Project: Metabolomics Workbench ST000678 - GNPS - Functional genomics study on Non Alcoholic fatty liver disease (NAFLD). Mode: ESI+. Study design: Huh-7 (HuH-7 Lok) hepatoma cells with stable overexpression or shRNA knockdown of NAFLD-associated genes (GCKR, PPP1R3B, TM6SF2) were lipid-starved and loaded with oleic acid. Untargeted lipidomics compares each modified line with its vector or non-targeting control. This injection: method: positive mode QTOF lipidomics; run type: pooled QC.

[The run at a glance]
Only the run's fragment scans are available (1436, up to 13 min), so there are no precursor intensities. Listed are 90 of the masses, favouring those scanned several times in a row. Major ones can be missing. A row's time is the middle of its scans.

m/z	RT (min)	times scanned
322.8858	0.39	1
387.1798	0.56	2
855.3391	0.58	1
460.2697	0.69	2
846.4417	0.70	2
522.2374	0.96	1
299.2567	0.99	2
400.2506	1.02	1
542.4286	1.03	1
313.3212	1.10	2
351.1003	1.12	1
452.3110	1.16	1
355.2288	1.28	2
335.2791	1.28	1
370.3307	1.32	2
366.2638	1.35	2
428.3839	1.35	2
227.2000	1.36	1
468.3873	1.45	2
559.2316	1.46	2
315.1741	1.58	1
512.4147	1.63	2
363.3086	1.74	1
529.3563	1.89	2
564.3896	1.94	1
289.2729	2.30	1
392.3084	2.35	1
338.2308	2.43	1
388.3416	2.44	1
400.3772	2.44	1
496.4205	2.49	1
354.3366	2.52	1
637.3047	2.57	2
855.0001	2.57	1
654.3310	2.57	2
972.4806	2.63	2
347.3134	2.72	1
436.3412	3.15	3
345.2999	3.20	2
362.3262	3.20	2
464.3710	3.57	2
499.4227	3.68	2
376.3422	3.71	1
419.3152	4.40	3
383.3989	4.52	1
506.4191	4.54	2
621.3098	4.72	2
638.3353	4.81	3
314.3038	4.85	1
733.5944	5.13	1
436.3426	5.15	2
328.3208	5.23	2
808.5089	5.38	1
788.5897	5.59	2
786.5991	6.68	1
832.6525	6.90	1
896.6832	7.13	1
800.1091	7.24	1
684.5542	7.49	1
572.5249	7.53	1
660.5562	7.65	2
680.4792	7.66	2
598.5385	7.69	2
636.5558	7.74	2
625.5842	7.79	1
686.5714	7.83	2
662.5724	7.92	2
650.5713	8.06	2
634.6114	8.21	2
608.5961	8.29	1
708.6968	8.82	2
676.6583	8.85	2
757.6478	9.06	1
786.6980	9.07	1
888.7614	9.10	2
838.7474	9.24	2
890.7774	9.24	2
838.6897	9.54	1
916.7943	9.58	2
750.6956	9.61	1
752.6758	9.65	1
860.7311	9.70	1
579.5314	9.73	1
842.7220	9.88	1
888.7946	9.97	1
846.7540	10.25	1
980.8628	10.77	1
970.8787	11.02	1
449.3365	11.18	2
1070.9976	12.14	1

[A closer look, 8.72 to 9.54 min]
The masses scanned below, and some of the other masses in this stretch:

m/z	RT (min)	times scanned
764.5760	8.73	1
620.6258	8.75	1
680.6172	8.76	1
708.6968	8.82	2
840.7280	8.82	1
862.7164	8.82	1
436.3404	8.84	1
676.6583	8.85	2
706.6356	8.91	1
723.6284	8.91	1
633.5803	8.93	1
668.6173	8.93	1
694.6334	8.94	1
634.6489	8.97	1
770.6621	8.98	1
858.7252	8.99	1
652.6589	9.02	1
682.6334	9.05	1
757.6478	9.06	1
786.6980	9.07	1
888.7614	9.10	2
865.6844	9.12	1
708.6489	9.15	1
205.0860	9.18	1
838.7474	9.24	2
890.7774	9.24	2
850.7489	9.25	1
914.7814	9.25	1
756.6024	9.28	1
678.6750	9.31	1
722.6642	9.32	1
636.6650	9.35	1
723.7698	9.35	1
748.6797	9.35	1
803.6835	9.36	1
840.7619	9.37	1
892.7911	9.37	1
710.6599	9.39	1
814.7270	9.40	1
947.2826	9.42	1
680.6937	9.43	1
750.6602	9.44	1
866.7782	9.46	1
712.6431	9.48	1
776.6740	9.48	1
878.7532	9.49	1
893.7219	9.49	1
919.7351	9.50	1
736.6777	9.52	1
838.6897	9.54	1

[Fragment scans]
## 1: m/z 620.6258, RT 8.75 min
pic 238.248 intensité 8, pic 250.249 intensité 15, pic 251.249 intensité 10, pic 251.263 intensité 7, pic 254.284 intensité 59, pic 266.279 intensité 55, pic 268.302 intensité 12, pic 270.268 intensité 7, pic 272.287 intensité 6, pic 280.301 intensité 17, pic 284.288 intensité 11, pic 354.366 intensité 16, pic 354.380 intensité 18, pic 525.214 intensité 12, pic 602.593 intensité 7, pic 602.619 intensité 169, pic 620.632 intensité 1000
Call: Best ion formula, uncertain: C41H80NO2+. The selected precursor is its M+2 isotope peak.

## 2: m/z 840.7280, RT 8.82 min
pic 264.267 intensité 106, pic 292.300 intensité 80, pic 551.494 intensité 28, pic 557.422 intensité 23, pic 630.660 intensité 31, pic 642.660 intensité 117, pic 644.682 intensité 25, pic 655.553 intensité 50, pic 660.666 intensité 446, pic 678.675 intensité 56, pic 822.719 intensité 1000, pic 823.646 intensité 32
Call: C50H98NO8+; most likely C50H97NO8 as [M+H]+. No structure assigned.
Fragment ions: 822.719: C50H96NO7+; 678.675: C44H88NO3+; 660.666: C44H86NO2+; 655.553: C39H75O7+; 292.300: C20H38N+; 264.267: C18H34N+

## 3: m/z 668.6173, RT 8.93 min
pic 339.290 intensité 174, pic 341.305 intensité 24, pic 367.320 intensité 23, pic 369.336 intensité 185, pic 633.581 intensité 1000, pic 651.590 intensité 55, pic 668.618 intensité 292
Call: C41H82NO5+; most likely C41H78O5 as [M+NH4]+. No structure assigned.
Fragment ions: 668.618: C41H82NO5+ (precursor); 651.590: C41H79O5+; 633.581: C41H77O4+; 369.336: C23H45O3+; 339.290: C21H39O3+

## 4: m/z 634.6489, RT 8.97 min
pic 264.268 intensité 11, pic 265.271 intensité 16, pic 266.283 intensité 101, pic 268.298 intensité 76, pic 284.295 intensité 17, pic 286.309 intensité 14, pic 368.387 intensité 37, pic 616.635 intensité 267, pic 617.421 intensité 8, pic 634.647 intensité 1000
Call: The ion is C42H84NO2+.
Fragment ions: 634.647: C42H84NO2+ (precursor); 616.635: C42H82NO+; 368.387: C24H50NO+; 286.309: C18H40NO+; 284.295: C18H38NO+; 268.298: C18H38N+; 266.283: C18H36N+; 264.268: C18H34N+

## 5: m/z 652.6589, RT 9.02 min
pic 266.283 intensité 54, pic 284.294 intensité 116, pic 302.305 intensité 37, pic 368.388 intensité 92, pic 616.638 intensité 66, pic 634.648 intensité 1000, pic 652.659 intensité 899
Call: Lipid Cer 42:0;O2 (C42H85NO3, [M+H]+), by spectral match.
Fragment ions: 652.659: C42H86NO3+ (precursor); 634.648: C42H84NO2+; 616.638: C42H82NO+; 368.388: C24H50NO+; 302.305: C18H40NO2+; 284.294: C18H38NO+; 266.283: C18H36N+

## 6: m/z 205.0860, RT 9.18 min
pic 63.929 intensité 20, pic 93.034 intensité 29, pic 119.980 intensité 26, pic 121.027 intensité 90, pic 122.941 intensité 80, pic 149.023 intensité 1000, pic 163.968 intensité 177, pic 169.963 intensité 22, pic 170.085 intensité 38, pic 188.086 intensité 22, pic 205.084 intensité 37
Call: [M+H-H2O]+ of C12H14O4; probably Monobutyl phthalate, CCCCOC(=O)c1ccccc1C(=O)O or a near isomer.
Fragment ions: 205.084: C12H13O3+ (precursor); 149.023: C8H5O3+
Chance of each structure for C12H14O4 [M+H-H2O]+: 0.39 Monobutyl phthalate, CCCCOC(=O)c1ccccc1C(=O)O; 0.61 not listed

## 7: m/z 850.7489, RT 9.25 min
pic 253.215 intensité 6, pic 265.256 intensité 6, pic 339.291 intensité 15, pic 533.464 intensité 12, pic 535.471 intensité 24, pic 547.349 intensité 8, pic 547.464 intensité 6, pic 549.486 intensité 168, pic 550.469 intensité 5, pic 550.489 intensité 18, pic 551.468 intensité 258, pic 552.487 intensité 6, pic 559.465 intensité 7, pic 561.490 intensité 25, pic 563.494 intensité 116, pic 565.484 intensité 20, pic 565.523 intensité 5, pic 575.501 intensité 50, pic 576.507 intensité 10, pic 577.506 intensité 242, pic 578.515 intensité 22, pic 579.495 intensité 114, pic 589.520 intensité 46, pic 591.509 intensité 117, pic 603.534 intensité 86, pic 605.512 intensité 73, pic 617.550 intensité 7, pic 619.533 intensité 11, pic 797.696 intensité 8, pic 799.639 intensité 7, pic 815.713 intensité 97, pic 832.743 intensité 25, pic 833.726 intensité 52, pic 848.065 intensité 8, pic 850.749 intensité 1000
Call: Best ion formula, uncertain: C52H100NO7+.
Fragment ions: 850.749: C52H100NO7+ (precursor); 833.726: C52H97O7+; 832.743: C52H98NO6+; 815.713: C52H95O6+; 619.533: C39H71O5+; 605.512: C38H69O5+; 603.534: C39H71O4+; 589.520: C38H69O4+; 579.495: C36H67O5+; 578.515: C36H68NO4+; 575.501: C37H67O4+; 565.484: C35H65O5+; 563.494: C35H65NO4+•; 561.490: C36H65O4+; 551.468: C34H63O5+; 549.486: C35H65O4+; 535.471: C34H63O4+

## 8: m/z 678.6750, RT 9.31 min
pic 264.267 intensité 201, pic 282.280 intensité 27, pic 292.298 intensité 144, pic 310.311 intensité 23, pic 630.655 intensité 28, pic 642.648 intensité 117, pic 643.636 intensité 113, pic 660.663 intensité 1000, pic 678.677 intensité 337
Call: Tentatively the lipid Cer 44:1;O2 (C44H87NO3, [M+H]+).
Fragment ions: 678.677: C44H88NO3+ (precursor); 660.663: C44H86NO2+; 643.636: C44H83O2+; 292.298: C20H38N+; 264.267: C18H34N+

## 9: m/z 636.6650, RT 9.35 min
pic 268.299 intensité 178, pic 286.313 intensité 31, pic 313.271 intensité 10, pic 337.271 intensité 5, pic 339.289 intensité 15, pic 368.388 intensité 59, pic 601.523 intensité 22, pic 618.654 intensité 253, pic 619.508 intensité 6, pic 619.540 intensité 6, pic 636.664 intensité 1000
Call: Tentatively N-[(2S,3R)-3-hydroxyoctadecan-2-yl]tetracosanamide, CCCCCCCCCCCCCCCCCCCCCCCC(=O)NC(C)C(O)CCCCCCCCCCCCCCC or a related isomer (C42H85NO2, [M+H]+).
Fragment ions: 636.664: C42H86NO2+ (precursor); 618.654: C42H84NO+; 368.388: C24H50NO+; 268.299: C18H38N+

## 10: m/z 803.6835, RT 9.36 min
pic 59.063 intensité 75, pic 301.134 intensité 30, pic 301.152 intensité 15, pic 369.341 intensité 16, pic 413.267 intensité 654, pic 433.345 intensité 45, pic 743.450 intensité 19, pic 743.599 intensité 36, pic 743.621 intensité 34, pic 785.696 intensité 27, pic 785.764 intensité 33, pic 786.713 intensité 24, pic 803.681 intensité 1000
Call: The ion is C49H91N2O6+. This ion alone may not settle the call.
Fragment ions: 803.681: C49H91N2O6+ (precursor); 743.621: C47H83O6+

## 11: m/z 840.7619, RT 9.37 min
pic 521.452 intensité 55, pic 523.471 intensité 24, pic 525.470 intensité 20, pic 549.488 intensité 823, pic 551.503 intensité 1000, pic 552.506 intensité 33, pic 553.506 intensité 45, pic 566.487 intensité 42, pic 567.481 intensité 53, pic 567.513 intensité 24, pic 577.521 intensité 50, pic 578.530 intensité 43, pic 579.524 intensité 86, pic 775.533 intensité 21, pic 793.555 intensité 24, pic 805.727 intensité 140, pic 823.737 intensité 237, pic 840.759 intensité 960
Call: Losses from the precursor: NH3 to 823.737, H2O + NH3 to 805.727.

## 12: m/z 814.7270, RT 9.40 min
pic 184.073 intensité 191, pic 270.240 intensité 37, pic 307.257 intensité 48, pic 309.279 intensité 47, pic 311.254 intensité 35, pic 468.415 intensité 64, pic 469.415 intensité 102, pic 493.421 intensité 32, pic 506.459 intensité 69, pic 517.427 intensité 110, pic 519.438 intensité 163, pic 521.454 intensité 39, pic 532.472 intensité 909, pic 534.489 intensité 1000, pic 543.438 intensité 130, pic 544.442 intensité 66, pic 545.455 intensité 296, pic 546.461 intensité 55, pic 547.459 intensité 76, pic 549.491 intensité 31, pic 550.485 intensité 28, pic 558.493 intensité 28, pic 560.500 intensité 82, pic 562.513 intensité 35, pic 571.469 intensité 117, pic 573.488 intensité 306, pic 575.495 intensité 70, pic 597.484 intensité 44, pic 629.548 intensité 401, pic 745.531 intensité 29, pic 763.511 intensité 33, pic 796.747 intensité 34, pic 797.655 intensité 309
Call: Best ion formula, uncertain: C52H96NO5+.
Fragment ions: 629.548: C41H73O4+; 573.488: C37H65O4+; 571.469: C37H63O4+; 560.500: C36H66NO3+; 545.455: C35H61O4+; 543.438: C35H59O4+; 534.489: C34H64NO3+; 532.472: C34H62NO3+; 519.438: C33H59O4+; 517.427: C33H57O4+; 506.459: C32H60NO3+; 309.279: C20H37O2+

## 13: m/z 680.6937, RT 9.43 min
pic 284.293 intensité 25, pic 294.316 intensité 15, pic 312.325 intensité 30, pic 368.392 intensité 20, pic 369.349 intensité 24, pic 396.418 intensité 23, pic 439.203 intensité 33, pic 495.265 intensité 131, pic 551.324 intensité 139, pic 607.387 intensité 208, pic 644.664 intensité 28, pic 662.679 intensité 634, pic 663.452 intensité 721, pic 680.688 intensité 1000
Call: The ion is C44H90NO3+.

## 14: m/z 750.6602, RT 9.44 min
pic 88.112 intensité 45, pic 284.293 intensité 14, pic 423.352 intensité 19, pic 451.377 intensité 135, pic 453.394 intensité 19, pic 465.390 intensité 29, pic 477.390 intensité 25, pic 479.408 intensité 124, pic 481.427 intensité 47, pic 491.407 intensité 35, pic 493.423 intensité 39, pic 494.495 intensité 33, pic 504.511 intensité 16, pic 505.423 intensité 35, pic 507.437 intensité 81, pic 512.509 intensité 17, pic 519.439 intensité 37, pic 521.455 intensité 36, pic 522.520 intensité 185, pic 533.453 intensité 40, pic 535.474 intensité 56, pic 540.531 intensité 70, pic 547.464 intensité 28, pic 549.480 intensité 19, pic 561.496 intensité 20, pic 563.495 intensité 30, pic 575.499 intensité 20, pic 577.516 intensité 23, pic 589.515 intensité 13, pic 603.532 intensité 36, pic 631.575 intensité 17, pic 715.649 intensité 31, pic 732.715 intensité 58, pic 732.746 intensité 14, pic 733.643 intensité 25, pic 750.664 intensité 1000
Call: The ion is C46H88NO6+. Class: Glycerolipids.
Fragment ions: 750.664: C46H88NO6+ (precursor); 715.649: C46H85NO4+•; 603.532: C39H71O4+; 589.515: C38H69O4+; 577.516: C37H69O4+; 575.499: C37H67O4+; 540.531: C34H70NO3+; 535.474: C34H63O4+; 533.453: C34H61O4+; 521.455: C33H61O4+; 519.439: C33H59O4+; 507.437: C32H59O4+; 505.423: C32H57O4+; 504.511: C34H66NO+; 494.495: C32H64NO2+; 493.423: C31H57O4+; 491.407: C31H55O4+; 481.427: C30H57O4+; 479.408: C30H55O4+; 477.390: C30H53O4+; 465.390: C29H53O4+; 453.394: C28H53O4+; 451.377: C28H51O4+; 284.293: C18H38NO+

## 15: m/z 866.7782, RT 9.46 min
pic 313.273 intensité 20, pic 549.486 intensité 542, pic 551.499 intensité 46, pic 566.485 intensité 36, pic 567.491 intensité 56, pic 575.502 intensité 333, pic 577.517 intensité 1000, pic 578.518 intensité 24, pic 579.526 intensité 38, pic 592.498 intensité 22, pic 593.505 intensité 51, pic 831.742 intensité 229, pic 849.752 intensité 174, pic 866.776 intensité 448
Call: C53H104NO7+; most likely C53H100O7 as [M+NH4]+. No structure assigned. Class: Glycerolipids.
Fragment ions: 866.776: C53H104NO7+ (precursor); 849.752: C53H101O7+; 831.742: C53H99O6+; 577.517: C37H69O4+; 551.499: C35H67O4+; 549.486: C35H65O4+

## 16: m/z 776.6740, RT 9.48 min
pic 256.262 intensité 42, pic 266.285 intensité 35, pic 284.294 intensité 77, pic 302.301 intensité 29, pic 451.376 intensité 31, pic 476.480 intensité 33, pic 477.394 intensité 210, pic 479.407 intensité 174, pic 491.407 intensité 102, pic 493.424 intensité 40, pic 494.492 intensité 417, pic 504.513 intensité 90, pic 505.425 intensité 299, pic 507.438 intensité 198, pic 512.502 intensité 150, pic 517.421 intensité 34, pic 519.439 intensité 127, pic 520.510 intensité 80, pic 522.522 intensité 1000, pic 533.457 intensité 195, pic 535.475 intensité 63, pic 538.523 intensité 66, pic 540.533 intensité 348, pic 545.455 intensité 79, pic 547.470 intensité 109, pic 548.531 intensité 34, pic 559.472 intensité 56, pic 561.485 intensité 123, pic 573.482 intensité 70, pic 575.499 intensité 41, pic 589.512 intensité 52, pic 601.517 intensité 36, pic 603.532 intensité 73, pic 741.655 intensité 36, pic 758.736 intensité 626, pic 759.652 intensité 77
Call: The ion is C48H90NO6+.
Fragment ions: 759.652: C48H87O6+; 603.532: C39H71O4+; 575.499: C37H67O4+; 561.485: C36H65O4+; 559.472: C36H63O4+; 547.470: C35H63O4+; 545.455: C35H61O4+; 540.533: C34H70NO3+; 538.523: C34H68NO3+; 535.475: C34H63O4+; 533.457: C34H61O4+; 522.522: C34H68NO2+; 520.510: C34H66NO2+; 519.439: C33H59O4+; 512.502: C32H66NO3+; 507.438: C32H59O4+; 505.425: C32H57O4+; 504.513: C34H66NO+; 494.492: C32H64NO2+; 493.424: C31H57O4+; 491.407: C31H55O4+; 479.407: C30H55O4+; 477.394: C30H53O4+; 284.294: C18H38NO+; 256.262: C16H34NO+

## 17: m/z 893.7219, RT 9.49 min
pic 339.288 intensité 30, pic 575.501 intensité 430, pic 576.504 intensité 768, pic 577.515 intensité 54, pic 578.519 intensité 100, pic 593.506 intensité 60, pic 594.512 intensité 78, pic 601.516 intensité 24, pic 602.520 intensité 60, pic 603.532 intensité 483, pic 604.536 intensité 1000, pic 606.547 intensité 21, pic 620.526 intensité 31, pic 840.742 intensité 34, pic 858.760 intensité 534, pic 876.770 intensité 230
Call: Elutes with scan 15, and the two masses fit one molecule, C53H100O7, as [M+NH4]+ there and [M+2Na-H]+ here. Going by this scan only: Best ion formula, uncertain: C55H98NaO7+.

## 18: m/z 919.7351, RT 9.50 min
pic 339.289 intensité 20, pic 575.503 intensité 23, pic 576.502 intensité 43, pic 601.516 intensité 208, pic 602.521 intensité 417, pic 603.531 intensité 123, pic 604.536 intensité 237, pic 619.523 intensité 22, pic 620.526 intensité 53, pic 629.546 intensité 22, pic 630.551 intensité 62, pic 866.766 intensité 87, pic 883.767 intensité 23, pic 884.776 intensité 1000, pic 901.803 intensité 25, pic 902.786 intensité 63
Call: The ion is C57H100NaO7+. This ion alone may not settle the call.

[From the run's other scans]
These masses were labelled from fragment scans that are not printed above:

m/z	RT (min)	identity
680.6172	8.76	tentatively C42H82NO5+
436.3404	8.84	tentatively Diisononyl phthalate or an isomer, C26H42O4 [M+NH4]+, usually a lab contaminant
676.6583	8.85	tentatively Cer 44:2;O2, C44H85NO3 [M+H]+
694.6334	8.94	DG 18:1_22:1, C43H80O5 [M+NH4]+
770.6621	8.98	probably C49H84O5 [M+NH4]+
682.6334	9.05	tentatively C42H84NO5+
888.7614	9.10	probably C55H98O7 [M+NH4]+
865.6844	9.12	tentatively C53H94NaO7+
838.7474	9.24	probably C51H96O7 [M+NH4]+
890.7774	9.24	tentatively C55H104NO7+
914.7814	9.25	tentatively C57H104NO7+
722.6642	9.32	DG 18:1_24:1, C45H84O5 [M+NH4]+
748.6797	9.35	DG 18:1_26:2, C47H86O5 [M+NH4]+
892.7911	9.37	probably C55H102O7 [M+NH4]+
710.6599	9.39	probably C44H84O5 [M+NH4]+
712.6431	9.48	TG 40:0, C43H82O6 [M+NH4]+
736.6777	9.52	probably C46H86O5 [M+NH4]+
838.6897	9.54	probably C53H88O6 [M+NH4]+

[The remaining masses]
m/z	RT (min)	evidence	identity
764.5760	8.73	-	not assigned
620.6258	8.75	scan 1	perhaps an isotope peak of C41H80NO2+
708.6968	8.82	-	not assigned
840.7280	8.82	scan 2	probably C50H97NO8 [M+H]+
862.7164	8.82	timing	probably [M+Na]+ of the molecule that gives 840.7280 (C50H97NO8)
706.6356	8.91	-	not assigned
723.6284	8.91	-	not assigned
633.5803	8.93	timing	probably [M+H-H2O]+ of the molecule that gives 668.6173 (C41H78O5)
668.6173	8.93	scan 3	probably C41H78O5 [M+NH4]+
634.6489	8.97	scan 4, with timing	probably [M+H-H2O]+ of the molecule that gives 652.6589 (putatively Cer 42:0;O2)
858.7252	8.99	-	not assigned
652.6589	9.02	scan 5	putatively Cer 42:0;O2, C42H85NO3 [M+H]+
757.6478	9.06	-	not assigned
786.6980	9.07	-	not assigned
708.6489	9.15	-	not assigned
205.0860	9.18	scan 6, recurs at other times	likely Monobutyl phthalate or an isomer, C12H14O4 [M+H-H2O]+, usually a lab contaminant (perhaps background, or a peak's tail)
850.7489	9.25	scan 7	tentatively C52H100NO7+
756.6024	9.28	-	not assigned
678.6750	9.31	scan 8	tentatively Cer 44:1;O2, C44H87NO3 [M+H]+
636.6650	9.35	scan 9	tentatively N-[(2S,3R)-3-hydroxyoctadecan-2-yl]tetracosanamide or an isomer, C42H85NO2 [M+H]+
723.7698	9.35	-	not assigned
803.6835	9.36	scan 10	probably C49H91N2O6+
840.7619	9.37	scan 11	not assigned
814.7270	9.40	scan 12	tentatively C52H96NO5+
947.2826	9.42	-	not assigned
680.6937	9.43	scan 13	probably C44H90NO3+
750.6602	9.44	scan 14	C46H88NO6+
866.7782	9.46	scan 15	probably C53H100O7 [M+NH4]+
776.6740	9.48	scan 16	C48H90NO6+
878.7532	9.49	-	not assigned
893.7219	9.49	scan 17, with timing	tentatively C55H98NaO7+, though it may just be [M+2Na-H]+ of the molecule that gives 866.7782 (C53H100O7)
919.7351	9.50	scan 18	probably C57H100NaO7+

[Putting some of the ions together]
- At 8.82 min, 2 masses probably come from one molecule, C50H97NO8: 840.7280 [M+H]+ and 862.7164 [M+Na]+.
- At 8.93 min, 2 masses probably come from one molecule, C41H78O5: 668.6173 [M+NH4]+ and 633.5803 [M+H-H2O]+.
- At 9.02 min, 2 masses probably come from one molecule, putatively Cer 42:0;O2 (C42H85NO3): 652.6589 [M+H]+ and 634.6489 [M+H-H2O]+.